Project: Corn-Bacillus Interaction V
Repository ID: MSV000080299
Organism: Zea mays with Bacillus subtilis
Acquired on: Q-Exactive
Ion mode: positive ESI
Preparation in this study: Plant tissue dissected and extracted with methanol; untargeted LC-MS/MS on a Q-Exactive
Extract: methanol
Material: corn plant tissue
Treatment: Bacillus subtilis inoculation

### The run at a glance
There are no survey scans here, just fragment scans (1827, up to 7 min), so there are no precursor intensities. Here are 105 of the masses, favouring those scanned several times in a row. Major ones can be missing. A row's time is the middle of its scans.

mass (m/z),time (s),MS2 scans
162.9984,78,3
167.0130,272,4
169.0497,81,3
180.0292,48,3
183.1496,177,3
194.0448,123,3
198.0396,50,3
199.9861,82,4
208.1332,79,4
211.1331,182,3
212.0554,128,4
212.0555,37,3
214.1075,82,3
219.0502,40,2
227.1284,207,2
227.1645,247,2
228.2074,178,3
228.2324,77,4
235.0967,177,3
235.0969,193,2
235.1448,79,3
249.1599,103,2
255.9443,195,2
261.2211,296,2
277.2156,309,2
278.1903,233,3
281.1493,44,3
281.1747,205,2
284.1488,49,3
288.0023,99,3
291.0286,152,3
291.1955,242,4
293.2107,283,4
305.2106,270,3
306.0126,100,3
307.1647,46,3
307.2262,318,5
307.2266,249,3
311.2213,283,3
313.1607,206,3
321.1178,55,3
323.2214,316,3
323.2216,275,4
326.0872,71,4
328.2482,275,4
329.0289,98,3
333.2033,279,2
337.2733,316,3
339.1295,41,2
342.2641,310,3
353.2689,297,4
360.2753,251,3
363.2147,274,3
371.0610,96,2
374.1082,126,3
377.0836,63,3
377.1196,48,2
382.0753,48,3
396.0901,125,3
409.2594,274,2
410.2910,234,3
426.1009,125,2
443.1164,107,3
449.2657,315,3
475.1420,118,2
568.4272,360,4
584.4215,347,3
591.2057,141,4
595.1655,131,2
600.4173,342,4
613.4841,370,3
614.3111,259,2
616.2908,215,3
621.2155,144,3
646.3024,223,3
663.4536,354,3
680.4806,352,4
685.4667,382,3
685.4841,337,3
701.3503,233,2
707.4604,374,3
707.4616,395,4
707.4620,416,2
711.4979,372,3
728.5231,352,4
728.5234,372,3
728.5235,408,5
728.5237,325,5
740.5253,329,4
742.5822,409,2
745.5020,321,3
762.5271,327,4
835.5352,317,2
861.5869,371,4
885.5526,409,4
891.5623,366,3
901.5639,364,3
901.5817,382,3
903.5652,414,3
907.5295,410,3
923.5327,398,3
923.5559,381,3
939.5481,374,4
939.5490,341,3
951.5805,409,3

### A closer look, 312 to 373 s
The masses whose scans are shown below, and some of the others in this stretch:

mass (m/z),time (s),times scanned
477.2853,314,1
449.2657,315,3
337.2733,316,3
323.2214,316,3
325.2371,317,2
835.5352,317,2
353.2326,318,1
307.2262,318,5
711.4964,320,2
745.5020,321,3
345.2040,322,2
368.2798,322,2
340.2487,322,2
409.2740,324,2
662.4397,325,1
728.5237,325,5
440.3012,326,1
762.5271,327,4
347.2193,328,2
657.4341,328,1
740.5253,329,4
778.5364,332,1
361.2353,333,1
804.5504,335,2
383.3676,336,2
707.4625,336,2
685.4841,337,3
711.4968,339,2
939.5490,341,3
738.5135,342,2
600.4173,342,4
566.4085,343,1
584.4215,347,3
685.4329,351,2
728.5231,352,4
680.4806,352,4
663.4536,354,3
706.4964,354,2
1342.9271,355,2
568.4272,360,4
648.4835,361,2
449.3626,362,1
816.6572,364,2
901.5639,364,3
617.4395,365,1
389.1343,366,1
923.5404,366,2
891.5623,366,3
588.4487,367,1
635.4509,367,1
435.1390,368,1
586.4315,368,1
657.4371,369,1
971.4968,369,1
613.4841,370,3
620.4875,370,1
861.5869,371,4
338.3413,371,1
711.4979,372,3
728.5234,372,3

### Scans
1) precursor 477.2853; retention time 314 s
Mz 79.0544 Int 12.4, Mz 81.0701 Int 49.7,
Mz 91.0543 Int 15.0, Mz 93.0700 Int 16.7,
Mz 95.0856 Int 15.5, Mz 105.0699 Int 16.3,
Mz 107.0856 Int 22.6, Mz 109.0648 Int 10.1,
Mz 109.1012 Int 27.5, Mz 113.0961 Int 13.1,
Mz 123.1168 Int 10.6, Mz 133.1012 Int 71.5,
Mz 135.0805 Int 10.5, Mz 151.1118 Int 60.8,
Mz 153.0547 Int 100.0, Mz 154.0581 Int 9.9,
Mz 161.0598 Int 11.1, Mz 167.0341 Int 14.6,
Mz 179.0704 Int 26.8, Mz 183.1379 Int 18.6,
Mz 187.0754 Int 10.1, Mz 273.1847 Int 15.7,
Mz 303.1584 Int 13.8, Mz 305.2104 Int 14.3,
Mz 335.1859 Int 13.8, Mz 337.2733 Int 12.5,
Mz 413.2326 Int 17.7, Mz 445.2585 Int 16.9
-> Composition C27H41O7+; not identified further.
Peaks: 79.0544 C6H7+ | 81.0701 C6H9+ | 91.0543 C7H7+ | 93.0700 C7H9+ | 95.0856 C7H11+ | 105.0699 C8H9+ | 107.0856 C8H11+ | 109.0648 C7H9O+ | 109.1012 C8H13+ | 113.0961 C7H13O+ | 123.1168 C9H15+ | 133.1012 C10H13+ | 135.0805 C9H11O+ | 151.1118 C10H15O+ | 153.0547 C8H9O3+ | 161.0598 C10H9O2+ | 167.0341 C8H7O4+ | 179.0704 C10H11O3+ | 183.1379 C11H19O2+ | 187.0754 C12H11O2+ | 273.1847 C18H25O2+ | 303.1584 C18H23O4+ | 305.2104 C19H29O3+ | 335.1859 C19H27O5+ | 337.2733 C21H37O3+ | 413.2326 C25H33O5+ | 445.2585 C26H37O6+

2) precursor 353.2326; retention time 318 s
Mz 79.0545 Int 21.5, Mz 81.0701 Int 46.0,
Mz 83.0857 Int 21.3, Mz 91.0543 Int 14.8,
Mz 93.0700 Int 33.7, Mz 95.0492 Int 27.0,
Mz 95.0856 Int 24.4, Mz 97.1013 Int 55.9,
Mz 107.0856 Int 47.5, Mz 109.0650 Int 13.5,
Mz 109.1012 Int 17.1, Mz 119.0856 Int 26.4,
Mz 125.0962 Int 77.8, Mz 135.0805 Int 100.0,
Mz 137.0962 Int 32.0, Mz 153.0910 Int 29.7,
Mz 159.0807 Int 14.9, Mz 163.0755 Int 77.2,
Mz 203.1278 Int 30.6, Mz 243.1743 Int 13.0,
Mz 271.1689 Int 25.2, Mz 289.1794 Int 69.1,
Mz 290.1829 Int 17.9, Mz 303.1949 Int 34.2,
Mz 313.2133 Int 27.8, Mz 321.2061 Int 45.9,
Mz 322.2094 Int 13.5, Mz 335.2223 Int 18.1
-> Composition C20H33O5+; not identified further.
Peaks: 79.0545 C6H7+ | 81.0701 C6H9+ | 83.0857 C6H11+ | 91.0543 C7H7+ | 93.0700 C7H9+ | 95.0492 C6H7O+ | 95.0856 C7H11+ | 97.1013 C7H13+ | 107.0856 C8H11+ | 109.0650 C7H9O+ | 109.1012 C8H13+ | 119.0856 C9H11+ | 125.0962 C8H13O+ | 135.0805 C9H11O+ | 137.0962 C9H13O+ | 153.0910 C9H13O2+ | 159.0807 C11H11O+ | 163.0755 C10H11O2+ | 203.1278 C10H19O4+ | 243.1743 C17H23O+ | 271.1689 C18H23O2+ | 289.1794 C18H25O3+ | 303.1949 C19H27O3+ | 321.2061 C19H29O4+ | 335.2223 C20H31O4+

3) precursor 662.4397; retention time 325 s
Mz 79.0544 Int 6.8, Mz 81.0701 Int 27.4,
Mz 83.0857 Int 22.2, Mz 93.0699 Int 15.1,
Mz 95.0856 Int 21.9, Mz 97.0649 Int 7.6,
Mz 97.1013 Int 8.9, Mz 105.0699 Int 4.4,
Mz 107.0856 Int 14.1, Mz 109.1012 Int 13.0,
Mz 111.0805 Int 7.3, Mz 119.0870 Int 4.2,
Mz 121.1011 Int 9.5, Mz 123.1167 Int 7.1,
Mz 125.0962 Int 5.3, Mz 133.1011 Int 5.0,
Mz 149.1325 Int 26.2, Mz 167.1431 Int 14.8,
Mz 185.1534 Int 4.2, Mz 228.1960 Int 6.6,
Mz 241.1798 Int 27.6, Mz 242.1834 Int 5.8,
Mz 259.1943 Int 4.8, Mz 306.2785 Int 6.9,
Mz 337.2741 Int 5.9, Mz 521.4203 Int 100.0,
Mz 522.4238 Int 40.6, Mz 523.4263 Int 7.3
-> Composition C34H65NO9P+; not identified further. Likely class: Glycerophospholipids.
Peaks: 79.0544 C6H7+ | 81.0701 C6H9+ | 83.0857 C6H11+ | 93.0699 C7H9+ | 95.0856 C7H11+ | 97.0649 C6H9O+ | 97.1013 C7H13+ | 105.0699 C8H9+ | 107.0856 C8H11+ | 109.1012 C8H13+ | 111.0805 C7H11O+ | 121.1011 C9H13+ | 123.1167 C9H15+ | 125.0962 C8H13O+ | 133.1011 C10H13+ | 149.1325 C11H17+ | 167.1431 C11H19O+ | 185.1534 C11H21O2+ | 228.1960 C13H26NO2+ | 241.1798 C14H25O3+ | 306.2785 C20H36NO+ | 337.2741 C21H37O3+ | 521.4203 C32H57O5+

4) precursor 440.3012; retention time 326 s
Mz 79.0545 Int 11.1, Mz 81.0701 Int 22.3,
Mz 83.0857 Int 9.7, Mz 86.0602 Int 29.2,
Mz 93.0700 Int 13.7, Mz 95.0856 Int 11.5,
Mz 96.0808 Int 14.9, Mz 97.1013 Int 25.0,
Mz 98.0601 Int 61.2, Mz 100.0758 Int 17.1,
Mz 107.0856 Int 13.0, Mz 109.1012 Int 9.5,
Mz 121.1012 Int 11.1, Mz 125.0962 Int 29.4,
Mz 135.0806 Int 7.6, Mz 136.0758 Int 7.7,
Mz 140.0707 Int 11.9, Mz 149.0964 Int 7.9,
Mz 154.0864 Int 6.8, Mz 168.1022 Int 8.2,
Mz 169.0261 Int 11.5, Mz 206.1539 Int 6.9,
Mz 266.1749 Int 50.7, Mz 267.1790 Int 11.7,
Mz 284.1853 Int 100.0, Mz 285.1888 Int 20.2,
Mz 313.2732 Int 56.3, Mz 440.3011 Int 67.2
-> Level 4: C24H41NO6 | [M+H]+.
Peaks: 79.0545 C6H7+ | 81.0701 C6H9+ | 83.0857 C6H11+ | 86.0602 C4H8NO+ | 93.0700 C7H9+ | 95.0856 C7H11+ | 96.0808 C6H10N+ | 97.1013 C7H13+ | 98.0601 C5H8NO+ | 100.0758 C5H10NO+ | 107.0856 C8H11+ | 109.1012 C8H13+ | 121.1012 C9H13+ | 125.0962 C8H13O+ | 135.0806 C9H11O+ | 136.0758 C8H10NO+ | 140.0707 C7H10NO2+ | 149.0964 C10H13O+ | 154.0864 C8H12NO2+ | 168.1022 C9H14NO2+ | 206.1539 C13H20NO+ | 266.1749 C15H24NO3+ | 284.1853 C15H26NO4+ | 313.2732 C19H37O3+ | 440.3011 C24H42NO6+ precursor

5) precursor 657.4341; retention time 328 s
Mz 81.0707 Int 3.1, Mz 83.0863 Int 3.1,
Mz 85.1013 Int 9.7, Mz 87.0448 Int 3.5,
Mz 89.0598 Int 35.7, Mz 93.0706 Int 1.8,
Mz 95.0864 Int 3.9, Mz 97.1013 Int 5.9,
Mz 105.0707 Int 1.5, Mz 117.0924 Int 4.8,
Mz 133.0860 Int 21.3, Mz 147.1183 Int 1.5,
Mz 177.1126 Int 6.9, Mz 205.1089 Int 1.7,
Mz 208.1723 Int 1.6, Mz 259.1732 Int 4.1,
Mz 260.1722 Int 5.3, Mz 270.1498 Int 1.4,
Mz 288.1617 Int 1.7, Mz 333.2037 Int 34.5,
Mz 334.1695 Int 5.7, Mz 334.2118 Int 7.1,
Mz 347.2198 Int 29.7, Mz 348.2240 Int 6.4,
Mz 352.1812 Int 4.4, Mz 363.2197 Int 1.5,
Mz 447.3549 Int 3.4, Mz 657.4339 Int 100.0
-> C37H62NaO8+; most likely C37H62O8 as [M+Na]+. No structure assigned.
Peaks: 81.0707 C6H9+ | 83.0863 C6H11+ | 85.1013 C6H13+ | 87.0448 C4H7O2+ | 93.0706 C7H9+ | 95.0864 C7H11+ | 97.1013 C7H13+ | 105.0707 C8H9+ | 333.2037 C18H30NaO4+ | 657.4339 C37H62NaO8+ precursor

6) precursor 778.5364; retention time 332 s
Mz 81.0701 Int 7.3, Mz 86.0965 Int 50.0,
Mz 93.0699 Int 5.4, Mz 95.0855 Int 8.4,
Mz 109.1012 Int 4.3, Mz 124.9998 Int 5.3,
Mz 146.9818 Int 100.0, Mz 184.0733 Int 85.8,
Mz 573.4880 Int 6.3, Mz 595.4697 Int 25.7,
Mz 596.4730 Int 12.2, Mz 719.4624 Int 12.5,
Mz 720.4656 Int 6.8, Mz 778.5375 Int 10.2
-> C42H78NNaO8P+; most likely C42H78NO8P as [M+Na]+. No structure assigned. Likely class: Glycerophospholipids.
Peaks: 81.0701 C6H9+ | 86.0965 C5H12N+ | 93.0699 C7H9+ | 95.0855 C7H11+ | 109.1012 C8H13+ | 146.9818 C2H5NaO4P+ | 719.4624 C39H69NaO8P+ | 778.5375 C42H78NNaO8P+ precursor

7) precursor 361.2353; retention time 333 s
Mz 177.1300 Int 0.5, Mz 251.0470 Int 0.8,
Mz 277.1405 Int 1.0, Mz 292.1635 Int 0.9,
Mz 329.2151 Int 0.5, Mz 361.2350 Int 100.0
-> C20H34NaO4+; most likely C20H34O4 as [M+Na]+. No structure assigned.
Peaks: 277.1405 C14H22NaO4+ | 361.2350 C20H34NaO4+ precursor

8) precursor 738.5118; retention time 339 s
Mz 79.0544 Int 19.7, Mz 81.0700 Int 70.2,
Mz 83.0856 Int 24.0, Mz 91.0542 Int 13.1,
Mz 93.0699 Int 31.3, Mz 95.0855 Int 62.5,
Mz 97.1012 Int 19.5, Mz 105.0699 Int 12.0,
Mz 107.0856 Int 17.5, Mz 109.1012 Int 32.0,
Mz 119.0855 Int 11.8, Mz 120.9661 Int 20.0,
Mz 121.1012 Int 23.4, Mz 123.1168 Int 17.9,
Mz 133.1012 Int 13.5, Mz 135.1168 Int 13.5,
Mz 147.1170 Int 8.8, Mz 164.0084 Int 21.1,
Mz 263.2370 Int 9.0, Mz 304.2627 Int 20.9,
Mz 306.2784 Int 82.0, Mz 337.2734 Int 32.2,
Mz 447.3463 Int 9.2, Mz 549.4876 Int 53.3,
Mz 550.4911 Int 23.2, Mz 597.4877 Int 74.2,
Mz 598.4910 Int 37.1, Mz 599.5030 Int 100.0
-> C41H73NO8P+; most likely C41H72NO8P as [M+H]+. No structure assigned. Likely class: Glycerophospholipids.
Peaks: 79.0544 C6H7+ | 81.0700 C6H9+ | 83.0856 C6H11+ | 91.0542 C7H7+ | 93.0699 C7H9+ | 95.0855 C7H11+ | 97.1012 C7H13+ | 105.0699 C8H9+ | 107.0856 C8H11+ | 109.1012 C8H13+ | 119.0855 C9H11+ | 121.1012 C9H13+ | 123.1168 C9H15+ | 133.1012 C10H13+ | 135.1168 C10H15+ | 147.1170 C11H15+ | 263.2370 C18H31O+ | 304.2627 C20H34NO+ | 306.2784 C20H36NO+ | 337.2734 C21H37O3+ | 447.3463 C28H47O4+ | 549.4876 C35H65O4+ | 597.4877 C39H65O4+ | 599.5030 C39H67O4+

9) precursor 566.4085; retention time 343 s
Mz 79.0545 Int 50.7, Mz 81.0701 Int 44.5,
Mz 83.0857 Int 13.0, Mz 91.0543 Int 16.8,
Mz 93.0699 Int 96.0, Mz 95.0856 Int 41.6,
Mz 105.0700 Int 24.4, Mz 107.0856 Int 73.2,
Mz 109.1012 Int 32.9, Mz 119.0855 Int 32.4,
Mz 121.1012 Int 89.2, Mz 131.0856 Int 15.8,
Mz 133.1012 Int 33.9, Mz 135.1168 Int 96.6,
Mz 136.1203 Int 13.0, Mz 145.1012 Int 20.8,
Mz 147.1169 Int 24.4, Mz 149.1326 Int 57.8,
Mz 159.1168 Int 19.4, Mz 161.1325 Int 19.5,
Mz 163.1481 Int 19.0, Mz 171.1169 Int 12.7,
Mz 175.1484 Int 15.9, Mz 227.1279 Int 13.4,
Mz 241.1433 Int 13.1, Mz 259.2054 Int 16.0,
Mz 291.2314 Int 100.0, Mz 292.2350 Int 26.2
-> C32H56NO7+; most likely C32H52O7 as [M+NH4]+. No structure assigned. Likely class: Fatty Acyls.
Peaks: 79.0545 C6H7+ | 81.0701 C6H9+ | 83.0857 C6H11+ | 91.0543 C7H7+ | 93.0699 C7H9+ | 95.0856 C7H11+ | 105.0700 C8H9+ | 107.0856 C8H11+ | 109.1012 C8H13+ | 119.0855 C9H11+ | 121.1012 C9H13+ | 131.0856 C10H11+ | 133.1012 C10H13+ | 135.1168 C10H15+ | 145.1012 C11H13+ | 147.1169 C11H15+ | 149.1326 C11H17+ | 159.1168 C12H15+ | 161.1325 C12H17+ | 163.1481 C12H19+ | 171.1169 C13H15+ | 175.1484 C13H19+ | 227.1279 C12H19O4+ | 241.1433 C13H21O4+ | 259.2054 C18H27O+ | 291.2314 C19H31O2+

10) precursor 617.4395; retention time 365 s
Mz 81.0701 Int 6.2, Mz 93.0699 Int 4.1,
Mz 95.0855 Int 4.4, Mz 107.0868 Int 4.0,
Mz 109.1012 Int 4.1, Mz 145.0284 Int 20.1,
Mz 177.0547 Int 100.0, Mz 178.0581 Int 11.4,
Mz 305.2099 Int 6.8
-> Ion formula probably C37H61O7+.
Structure candidates, most likely first: COc1cc(C=CC(=O)OCC2COC(=O)CCCCCCCCCCCCCCCCCCCCCCCO2)ccc1O as [M+H]+, p=0.20 | COc1cc(C=CC(=O)OCCCCCCCCCCCCCCCCCCCCCCCC(=O)OCC(O)CO)ccc1O as [M+H-H2O]+, p=0.06 | something else, p=0.74
Peaks: 81.0701 C6H9+ | 93.0699 C7H9+ | 95.0855 C7H11+ | 109.1012 C8H13+ | 145.0284 C9H5O2+ | 177.0547 C10H9O3+ | 305.2099 C19H29O3+

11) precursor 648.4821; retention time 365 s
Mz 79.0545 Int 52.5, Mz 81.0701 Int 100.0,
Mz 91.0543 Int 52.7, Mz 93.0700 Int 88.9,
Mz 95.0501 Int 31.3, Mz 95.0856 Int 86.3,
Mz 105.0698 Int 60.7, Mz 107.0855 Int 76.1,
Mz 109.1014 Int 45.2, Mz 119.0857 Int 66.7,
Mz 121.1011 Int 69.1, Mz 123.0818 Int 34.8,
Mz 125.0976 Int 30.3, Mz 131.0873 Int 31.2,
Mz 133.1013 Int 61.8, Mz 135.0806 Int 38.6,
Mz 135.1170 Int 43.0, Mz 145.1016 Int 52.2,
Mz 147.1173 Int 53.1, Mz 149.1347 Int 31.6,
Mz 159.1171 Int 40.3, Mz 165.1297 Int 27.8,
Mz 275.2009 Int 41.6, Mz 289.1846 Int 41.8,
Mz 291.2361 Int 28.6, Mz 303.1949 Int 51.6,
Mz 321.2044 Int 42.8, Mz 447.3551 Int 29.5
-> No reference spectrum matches. Tentative formulas, best first: C38H66NO7+ 0.48. By mass alone: 159.1171 C12H15+, 147.1173 C11H15+, 145.1016 C11H13+, 135.1170 C10H15+, 133.1013 C10H13+, 121.1011 C9H13+, 119.0857 C9H11+, 109.1014 C8H13+, 107.0855 C8H11+, 105.0698 C8H9+, 95.0856 C7H11+, 95.0501 C6H7O+, 93.0700 C7H9+, 91.0543 C7H7+, 81.0701 C6H9+, 79.0545 C6H7+.

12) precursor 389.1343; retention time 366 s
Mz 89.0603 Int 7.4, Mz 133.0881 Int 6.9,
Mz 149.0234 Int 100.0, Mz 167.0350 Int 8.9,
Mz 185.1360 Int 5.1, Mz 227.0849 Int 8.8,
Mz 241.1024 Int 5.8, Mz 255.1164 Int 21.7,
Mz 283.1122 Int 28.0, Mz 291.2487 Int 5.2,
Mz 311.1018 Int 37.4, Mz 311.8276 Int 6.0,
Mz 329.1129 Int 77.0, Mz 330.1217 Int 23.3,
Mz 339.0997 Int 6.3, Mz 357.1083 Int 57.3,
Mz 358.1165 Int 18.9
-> Ion formula probably C19H21N2O7+.
Peaks: 89.0603 C4H9O2+ | 149.0234 C8H5O3+ | 167.0350 C8H7O4+ | 227.0849 C18H11+ | 311.1018 C17H15N2O4+ | 329.1129 C17H17N2O5+ | 330.1217 C17H18N2O5+• | 339.0997 C18H15N2O5+ | 357.1083 C18H17N2O6+ | 358.1165 C18H18N2O6+•

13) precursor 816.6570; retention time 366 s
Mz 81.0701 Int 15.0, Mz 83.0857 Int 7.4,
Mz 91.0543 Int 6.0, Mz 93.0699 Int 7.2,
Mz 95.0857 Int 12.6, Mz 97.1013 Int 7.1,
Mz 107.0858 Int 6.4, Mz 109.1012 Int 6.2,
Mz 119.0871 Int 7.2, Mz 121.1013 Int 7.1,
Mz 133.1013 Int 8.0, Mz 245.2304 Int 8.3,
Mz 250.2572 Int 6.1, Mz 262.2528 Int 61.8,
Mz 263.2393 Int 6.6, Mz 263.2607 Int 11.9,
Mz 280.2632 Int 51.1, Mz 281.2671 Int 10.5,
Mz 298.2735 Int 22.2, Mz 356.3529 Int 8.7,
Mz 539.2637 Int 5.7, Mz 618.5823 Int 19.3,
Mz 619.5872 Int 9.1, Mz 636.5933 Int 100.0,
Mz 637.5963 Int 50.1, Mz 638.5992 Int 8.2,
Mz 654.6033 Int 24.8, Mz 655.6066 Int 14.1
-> C46H90NO10+; most likely C46H89NO10 as [M+H]+. No structure assigned.
Peaks: 81.0701 C6H9+ | 83.0857 C6H11+ | 91.0543 C7H7+ | 93.0699 C7H9+ | 95.0857 C7H11+ | 97.1013 C7H13+ | 107.0858 C8H11+ | 109.1012 C8H13+ | 121.1013 C9H13+ | 133.1013 C10H13+ | 262.2528 C18H32N+ | 280.2632 C18H34NO+ | 298.2735 C18H36NO2+ | 356.3529 C22H46NO2+ | 618.5823 C40H76NO3+ | 636.5933 C40H78NO4+ | 654.6033 C40H80NO5+ | 655.6066 C44H79O3+

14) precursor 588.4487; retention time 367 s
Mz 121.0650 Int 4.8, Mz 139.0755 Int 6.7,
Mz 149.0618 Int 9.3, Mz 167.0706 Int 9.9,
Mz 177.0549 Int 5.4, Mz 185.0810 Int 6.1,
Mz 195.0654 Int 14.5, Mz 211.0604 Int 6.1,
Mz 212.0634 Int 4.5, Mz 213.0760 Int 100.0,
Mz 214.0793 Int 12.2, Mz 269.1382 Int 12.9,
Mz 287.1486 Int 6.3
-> C32H62NO8+; most likely C32H58O8 as [M+NH4]+. No structure assigned. Likely class: Carboxylic acids and derivatives.
Structure candidates for C32H58O8 [M+NH4]+, most likely first: tris(2-ethylhexyl) 2-acetyloxypropane-1,2,3-tricarboxylate, CCCCC(CC)COC(=O)CC(CC(=O)OCC(CC)CCCC)(OC(C)=O)C(=O)OCC(CC)CCCC, p=0.27 | something else, p=0.73
Peaks: 121.0650 C8H9O+ | 139.0755 C8H11O2+ | 167.0706 C9H11O3+ | 177.0549 C10H9O3+ | 185.0810 C9H13O4+ | 195.0654 C10H11O4+ | 211.0604 C10H11O5+ | 213.0760 C10H13O5+ | 269.1382 C14H21O5+ | 287.1486 C14H23O6+

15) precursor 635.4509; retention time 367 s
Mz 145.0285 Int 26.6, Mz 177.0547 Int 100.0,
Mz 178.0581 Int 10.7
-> Tentatively COc1cc(C=CC(=O)OCCCCCCCCCCCCCCCCCCCCCCCC(=O)OCC(O)CO)ccc1O or a related isomer (C37H62O8, [M+H]+). Likely class: Cinnamic acids and derivatives.
Structure candidates for C37H62O8 [M+H]+, most likely first: COc1cc(C=CC(=O)OCCCCCCCCCCCCCCCCCCCCCCCC(=O)OCC(O)CO)ccc1O, p=0.24 | COc1cc(C=CC(=O)OCC(O)COC(=O)CCCCCCCCCCCCCCCCCCCCCCCO)ccc1O (in silico), p=0.03 | something else, p=0.73
Peaks: 145.0285 C9H5O2+ | 177.0547 C10H9O3+

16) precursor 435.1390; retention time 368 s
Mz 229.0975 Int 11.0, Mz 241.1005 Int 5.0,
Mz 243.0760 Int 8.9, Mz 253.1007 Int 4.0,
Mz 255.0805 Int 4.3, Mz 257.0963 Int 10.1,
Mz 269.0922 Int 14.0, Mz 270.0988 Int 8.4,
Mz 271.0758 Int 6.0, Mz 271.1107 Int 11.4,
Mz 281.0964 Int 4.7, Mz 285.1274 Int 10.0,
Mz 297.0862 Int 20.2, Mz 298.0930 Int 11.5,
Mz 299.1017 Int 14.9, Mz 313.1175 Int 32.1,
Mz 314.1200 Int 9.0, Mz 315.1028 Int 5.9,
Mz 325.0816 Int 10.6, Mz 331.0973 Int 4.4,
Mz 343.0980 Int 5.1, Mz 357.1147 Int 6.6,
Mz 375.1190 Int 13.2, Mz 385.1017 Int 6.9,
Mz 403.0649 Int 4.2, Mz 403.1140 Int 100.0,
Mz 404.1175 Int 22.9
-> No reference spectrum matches. No confident formula. Losses from the precursor: CH4O to 403.1140, C2H4O2 to 375.1190.

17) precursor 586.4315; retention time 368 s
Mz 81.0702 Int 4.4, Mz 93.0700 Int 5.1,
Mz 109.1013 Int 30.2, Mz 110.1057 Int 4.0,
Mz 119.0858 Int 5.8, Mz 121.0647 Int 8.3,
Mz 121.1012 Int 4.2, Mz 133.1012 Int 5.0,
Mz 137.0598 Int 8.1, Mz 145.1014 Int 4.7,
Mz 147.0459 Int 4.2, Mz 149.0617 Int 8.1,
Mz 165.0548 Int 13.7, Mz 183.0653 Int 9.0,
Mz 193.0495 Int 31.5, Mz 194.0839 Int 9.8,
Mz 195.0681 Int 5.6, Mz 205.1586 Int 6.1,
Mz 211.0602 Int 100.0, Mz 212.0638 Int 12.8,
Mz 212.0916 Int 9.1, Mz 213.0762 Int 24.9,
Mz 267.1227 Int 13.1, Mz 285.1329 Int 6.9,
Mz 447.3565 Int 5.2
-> C32H60NO8+; most likely C32H56O8 as [M+NH4]+. No structure assigned.
Peaks: 81.0702 C6H9+ | 93.0700 C7H9+ | 109.1013 C8H13+ | 119.0858 C9H11+ | 121.0647 C8H9O+ | 121.1012 C9H13+ | 133.1012 C10H13+ | 137.0598 C8H9O2+ | 145.1014 C11H13+ | 165.0548 C9H9O3+ | 183.0653 C9H11O4+ | 193.0495 C10H9O4+ | 205.1586 C14H21O+ | 211.0602 C10H11O5+ | 212.0916 C10H14NO4+ | 213.0762 C10H13O5+ | 267.1227 C14H19O5+ | 285.1329 C14H21O6+

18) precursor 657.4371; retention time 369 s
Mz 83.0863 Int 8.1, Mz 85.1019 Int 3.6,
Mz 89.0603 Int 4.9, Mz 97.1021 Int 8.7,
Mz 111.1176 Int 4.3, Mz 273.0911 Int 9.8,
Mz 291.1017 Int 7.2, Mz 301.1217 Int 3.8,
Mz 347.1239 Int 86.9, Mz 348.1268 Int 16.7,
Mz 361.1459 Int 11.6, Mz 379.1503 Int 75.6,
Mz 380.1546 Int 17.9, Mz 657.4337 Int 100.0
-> Elutes with scan 15, and the two masses fit one molecule, C37H62O8, as [M+H]+ there and [M+Na]+ here. The ion is then C37H62NaO8+.

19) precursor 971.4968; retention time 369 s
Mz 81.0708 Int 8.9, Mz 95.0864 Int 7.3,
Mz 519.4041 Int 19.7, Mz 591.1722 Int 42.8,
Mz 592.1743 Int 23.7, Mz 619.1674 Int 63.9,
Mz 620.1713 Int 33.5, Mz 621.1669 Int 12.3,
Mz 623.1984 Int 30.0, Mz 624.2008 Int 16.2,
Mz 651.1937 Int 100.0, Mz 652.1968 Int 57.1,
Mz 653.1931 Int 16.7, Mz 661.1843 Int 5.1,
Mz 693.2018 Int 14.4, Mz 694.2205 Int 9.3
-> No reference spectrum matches. No confident formula. By mass alone: 95.0864 C7H11+, 81.0708 C6H9+.

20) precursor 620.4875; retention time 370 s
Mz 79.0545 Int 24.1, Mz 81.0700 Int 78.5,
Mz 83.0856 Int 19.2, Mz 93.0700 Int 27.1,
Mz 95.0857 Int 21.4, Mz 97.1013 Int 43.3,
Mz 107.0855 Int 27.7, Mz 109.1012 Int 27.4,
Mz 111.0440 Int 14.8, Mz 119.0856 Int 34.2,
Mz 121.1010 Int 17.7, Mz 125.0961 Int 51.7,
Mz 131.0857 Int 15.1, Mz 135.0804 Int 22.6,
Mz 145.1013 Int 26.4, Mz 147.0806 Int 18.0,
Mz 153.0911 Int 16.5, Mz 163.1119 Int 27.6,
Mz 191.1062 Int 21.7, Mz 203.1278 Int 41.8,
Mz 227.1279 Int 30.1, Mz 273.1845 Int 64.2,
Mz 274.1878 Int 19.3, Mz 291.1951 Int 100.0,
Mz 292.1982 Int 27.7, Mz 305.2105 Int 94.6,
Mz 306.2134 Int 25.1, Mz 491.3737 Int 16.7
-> Ion formula probably C35H67NNaO6+. Another ion of the same compound would help confirm this.
Peaks: 79.0545 C6H7+ | 81.0700 C6H9+ | 83.0856 C6H11+ | 93.0700 C7H9+ | 95.0857 C7H11+ | 97.1013 C7H13+ | 107.0855 C8H11+ | 109.1012 C8H13+ | 111.0440 C6H7O2+ | 119.0856 C9H11+ | 121.1010 C9H13+ | 125.0961 C8H13O+ | 131.0857 C10H11+ | 135.0804 C9H11O+ | 145.1013 C11H13+ | 147.0806 C10H11O+ | 153.0911 C9H13O2+ | 163.1119 C11H15O+ | 191.1062 C12H15O2+ | 203.1278 C10H19O4+ | 227.1279 C12H19O4+ | 273.1845 C18H25O2+ | 491.3737 C28H52NaO5+

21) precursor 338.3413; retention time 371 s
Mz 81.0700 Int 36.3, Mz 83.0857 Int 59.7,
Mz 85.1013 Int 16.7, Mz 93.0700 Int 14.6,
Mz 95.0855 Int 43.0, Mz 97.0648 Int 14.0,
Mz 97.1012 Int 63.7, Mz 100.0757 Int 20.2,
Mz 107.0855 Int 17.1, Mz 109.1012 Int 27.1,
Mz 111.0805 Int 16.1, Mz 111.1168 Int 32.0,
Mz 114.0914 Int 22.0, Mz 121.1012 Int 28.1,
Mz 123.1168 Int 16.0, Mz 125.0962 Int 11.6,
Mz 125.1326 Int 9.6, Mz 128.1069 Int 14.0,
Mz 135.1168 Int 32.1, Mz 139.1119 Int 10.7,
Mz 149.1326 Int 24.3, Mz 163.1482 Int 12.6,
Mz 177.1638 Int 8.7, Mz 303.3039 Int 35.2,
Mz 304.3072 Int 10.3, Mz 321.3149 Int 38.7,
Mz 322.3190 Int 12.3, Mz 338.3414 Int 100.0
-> C22H44NO+; most likely C22H43NO as [M+H]+. No structure assigned. Likely class: Fatty Acyls.
Peaks: 81.0700 C6H9+ | 83.0857 C6H11+ | 85.1013 C6H13+ | 93.0700 C7H9+ | 95.0855 C7H11+ | 97.0648 C6H9O+ | 97.1012 C7H13+ | 100.0757 C5H10NO+ | 107.0855 C8H11+ | 109.1012 C8H13+ | 111.0805 C7H11O+ | 111.1168 C8H15+ | 114.0914 C6H12NO+ | 121.1012 C9H13+ | 123.1168 C9H15+ | 125.0962 C8H13O+ | 125.1326 C9H17+ | 128.1069 C7H14NO+ | 135.1168 C10H15+ | 139.1119 C9H15O+ | 149.1326 C11H17+ | 163.1482 C12H19+ | 177.1638 C13H21+ | 303.3039 C22H39+ | 321.3149 C22H41O+ | 338.3414 C22H44NO+ precursor

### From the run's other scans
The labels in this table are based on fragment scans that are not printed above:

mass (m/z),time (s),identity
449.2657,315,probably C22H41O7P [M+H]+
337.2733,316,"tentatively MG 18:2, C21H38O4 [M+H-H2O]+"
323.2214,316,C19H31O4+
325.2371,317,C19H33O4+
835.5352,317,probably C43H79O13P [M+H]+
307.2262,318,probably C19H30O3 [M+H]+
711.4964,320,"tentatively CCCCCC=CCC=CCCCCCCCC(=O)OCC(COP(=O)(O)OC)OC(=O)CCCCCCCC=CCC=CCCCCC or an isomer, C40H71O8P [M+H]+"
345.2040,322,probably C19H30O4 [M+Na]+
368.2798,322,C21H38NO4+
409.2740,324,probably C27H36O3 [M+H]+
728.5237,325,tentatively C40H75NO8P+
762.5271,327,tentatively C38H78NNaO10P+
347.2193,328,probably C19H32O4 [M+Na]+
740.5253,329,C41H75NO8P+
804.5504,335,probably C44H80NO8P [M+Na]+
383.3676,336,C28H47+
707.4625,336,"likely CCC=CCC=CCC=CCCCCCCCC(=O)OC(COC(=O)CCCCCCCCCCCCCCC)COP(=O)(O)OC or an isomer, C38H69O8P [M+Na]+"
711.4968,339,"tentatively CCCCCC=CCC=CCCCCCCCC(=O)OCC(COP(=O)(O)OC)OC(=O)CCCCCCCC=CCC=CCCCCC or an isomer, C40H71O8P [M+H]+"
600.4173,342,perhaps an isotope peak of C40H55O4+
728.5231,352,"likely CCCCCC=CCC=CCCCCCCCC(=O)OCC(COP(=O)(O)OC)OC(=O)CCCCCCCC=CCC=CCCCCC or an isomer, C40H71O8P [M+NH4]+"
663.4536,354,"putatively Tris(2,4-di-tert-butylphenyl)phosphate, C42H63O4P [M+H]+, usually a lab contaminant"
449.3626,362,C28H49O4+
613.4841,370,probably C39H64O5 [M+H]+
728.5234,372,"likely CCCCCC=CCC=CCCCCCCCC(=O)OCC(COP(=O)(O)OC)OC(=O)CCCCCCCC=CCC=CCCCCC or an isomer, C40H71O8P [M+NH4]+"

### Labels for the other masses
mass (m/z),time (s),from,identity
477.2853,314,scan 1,C27H41O7+
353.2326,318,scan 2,C20H33O5+
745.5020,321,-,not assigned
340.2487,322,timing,probably [M+NH4]+ of the molecule that gives 345.2040 (C19H30O4)
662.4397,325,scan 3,C34H65NO9P+
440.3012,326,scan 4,probably C24H41NO6 [M+H]+
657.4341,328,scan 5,probably C37H62O8 [M+Na]+
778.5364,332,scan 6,probably C42H78NO8P [M+Na]+
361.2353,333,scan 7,probably C20H34O4 [M+Na]+
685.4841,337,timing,probably [M+H]+ of the molecule that gives 707.4625 (C38H69O8P)
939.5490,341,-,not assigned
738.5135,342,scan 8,probably C41H72NO8P [M+H]+
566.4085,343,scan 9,probably C32H52O7 [M+NH4]+
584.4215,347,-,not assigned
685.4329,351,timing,"probably [M+Na]+ of the molecule that gives 663.4536 (putatively Tris(2,4-di-tert-butylphenyl)phosphate), usually a lab contaminant"
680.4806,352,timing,"probably [M+NH4]+ of the molecule that gives 663.4536 (putatively Tris(2,4-di-tert-butylphenyl)phosphate), usually a lab contaminant"
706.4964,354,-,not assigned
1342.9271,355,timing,"probably [2M+NH4]+ of the molecule that gives 663.4536 (putatively Tris(2,4-di-tert-butylphenyl)phosphate), usually a lab contaminant"
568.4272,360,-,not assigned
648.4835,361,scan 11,not assigned
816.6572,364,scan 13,probably C46H89NO10 [M+H]+
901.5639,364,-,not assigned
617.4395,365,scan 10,tentatively C37H61O7+
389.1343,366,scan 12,tentatively C19H21N2O7+
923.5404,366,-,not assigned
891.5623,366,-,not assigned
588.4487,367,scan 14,probably C32H58O8 [M+NH4]+
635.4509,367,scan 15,"tentatively COc1cc(C=CC(=O)OCCCCCCCCCCCCCCCCCCCCCCCC(=O)OCC(O)CO)ccc1O or an isomer, C37H62O8 [M+H]+"
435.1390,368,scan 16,not assigned
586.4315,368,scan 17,probably C32H56O8 [M+NH4]+
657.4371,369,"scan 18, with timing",probably [M+Na]+ of the molecule that gives 635.4509 (C37H62O8)
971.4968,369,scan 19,not assigned
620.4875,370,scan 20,tentatively C35H67NNaO6+
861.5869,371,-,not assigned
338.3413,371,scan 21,probably C22H43NO [M+H]+
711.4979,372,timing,probably [M+H]+ of the molecule that gives 728.5234 (C40H71O8P)

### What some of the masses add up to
- At 322 s, 2 masses probably come from one molecule, C19H30O4: 345.2040 [M+Na]+ and 340.2487 [M+NH4]+.
- At 336 s, 2 masses probably come from one molecule, likely CCC=CCC=CCC=CCCCCCCCC(=O)OC(COC(=O)CCCCCCCCCCCCCCC)COP(=O)(O)OC or an isomer (C38H69O8P): 707.4625 [M+Na]+ and 685.4841 [M+H]+.
- At 354 s, 4 masses probably come from one molecule, putatively Tris(2,4-di-tert-butylphenyl)phosphate (C42H63O4P), usually a lab contaminant: 663.4536 [M+H]+, 685.4329 [M+Na]+, 680.4806 [M+NH4]+ and 1342.9271 [2M+NH4]+.
- At 367 s, 2 masses probably come from one molecule, tentatively COc1cc(C=CC(=O)OCCCCCCCCCCCCCCCCCCCCCCCC(=O)OCC(O)CO)ccc1O or an isomer (C37H62O8): 635.4509 [M+H]+ and 657.4371 [M+Na]+.
- At 372 s, 2 masses probably come from one molecule, likely CCCCCC=CCC=CCCCCCCCC(=O)OCC(COP(=O)(O)OC)OC(=O)CCCCCCCC=CCC=CCCCCC or an isomer (C40H71O8P): 728.5234 [M+NH4]+ and 711.4979 [M+H]+.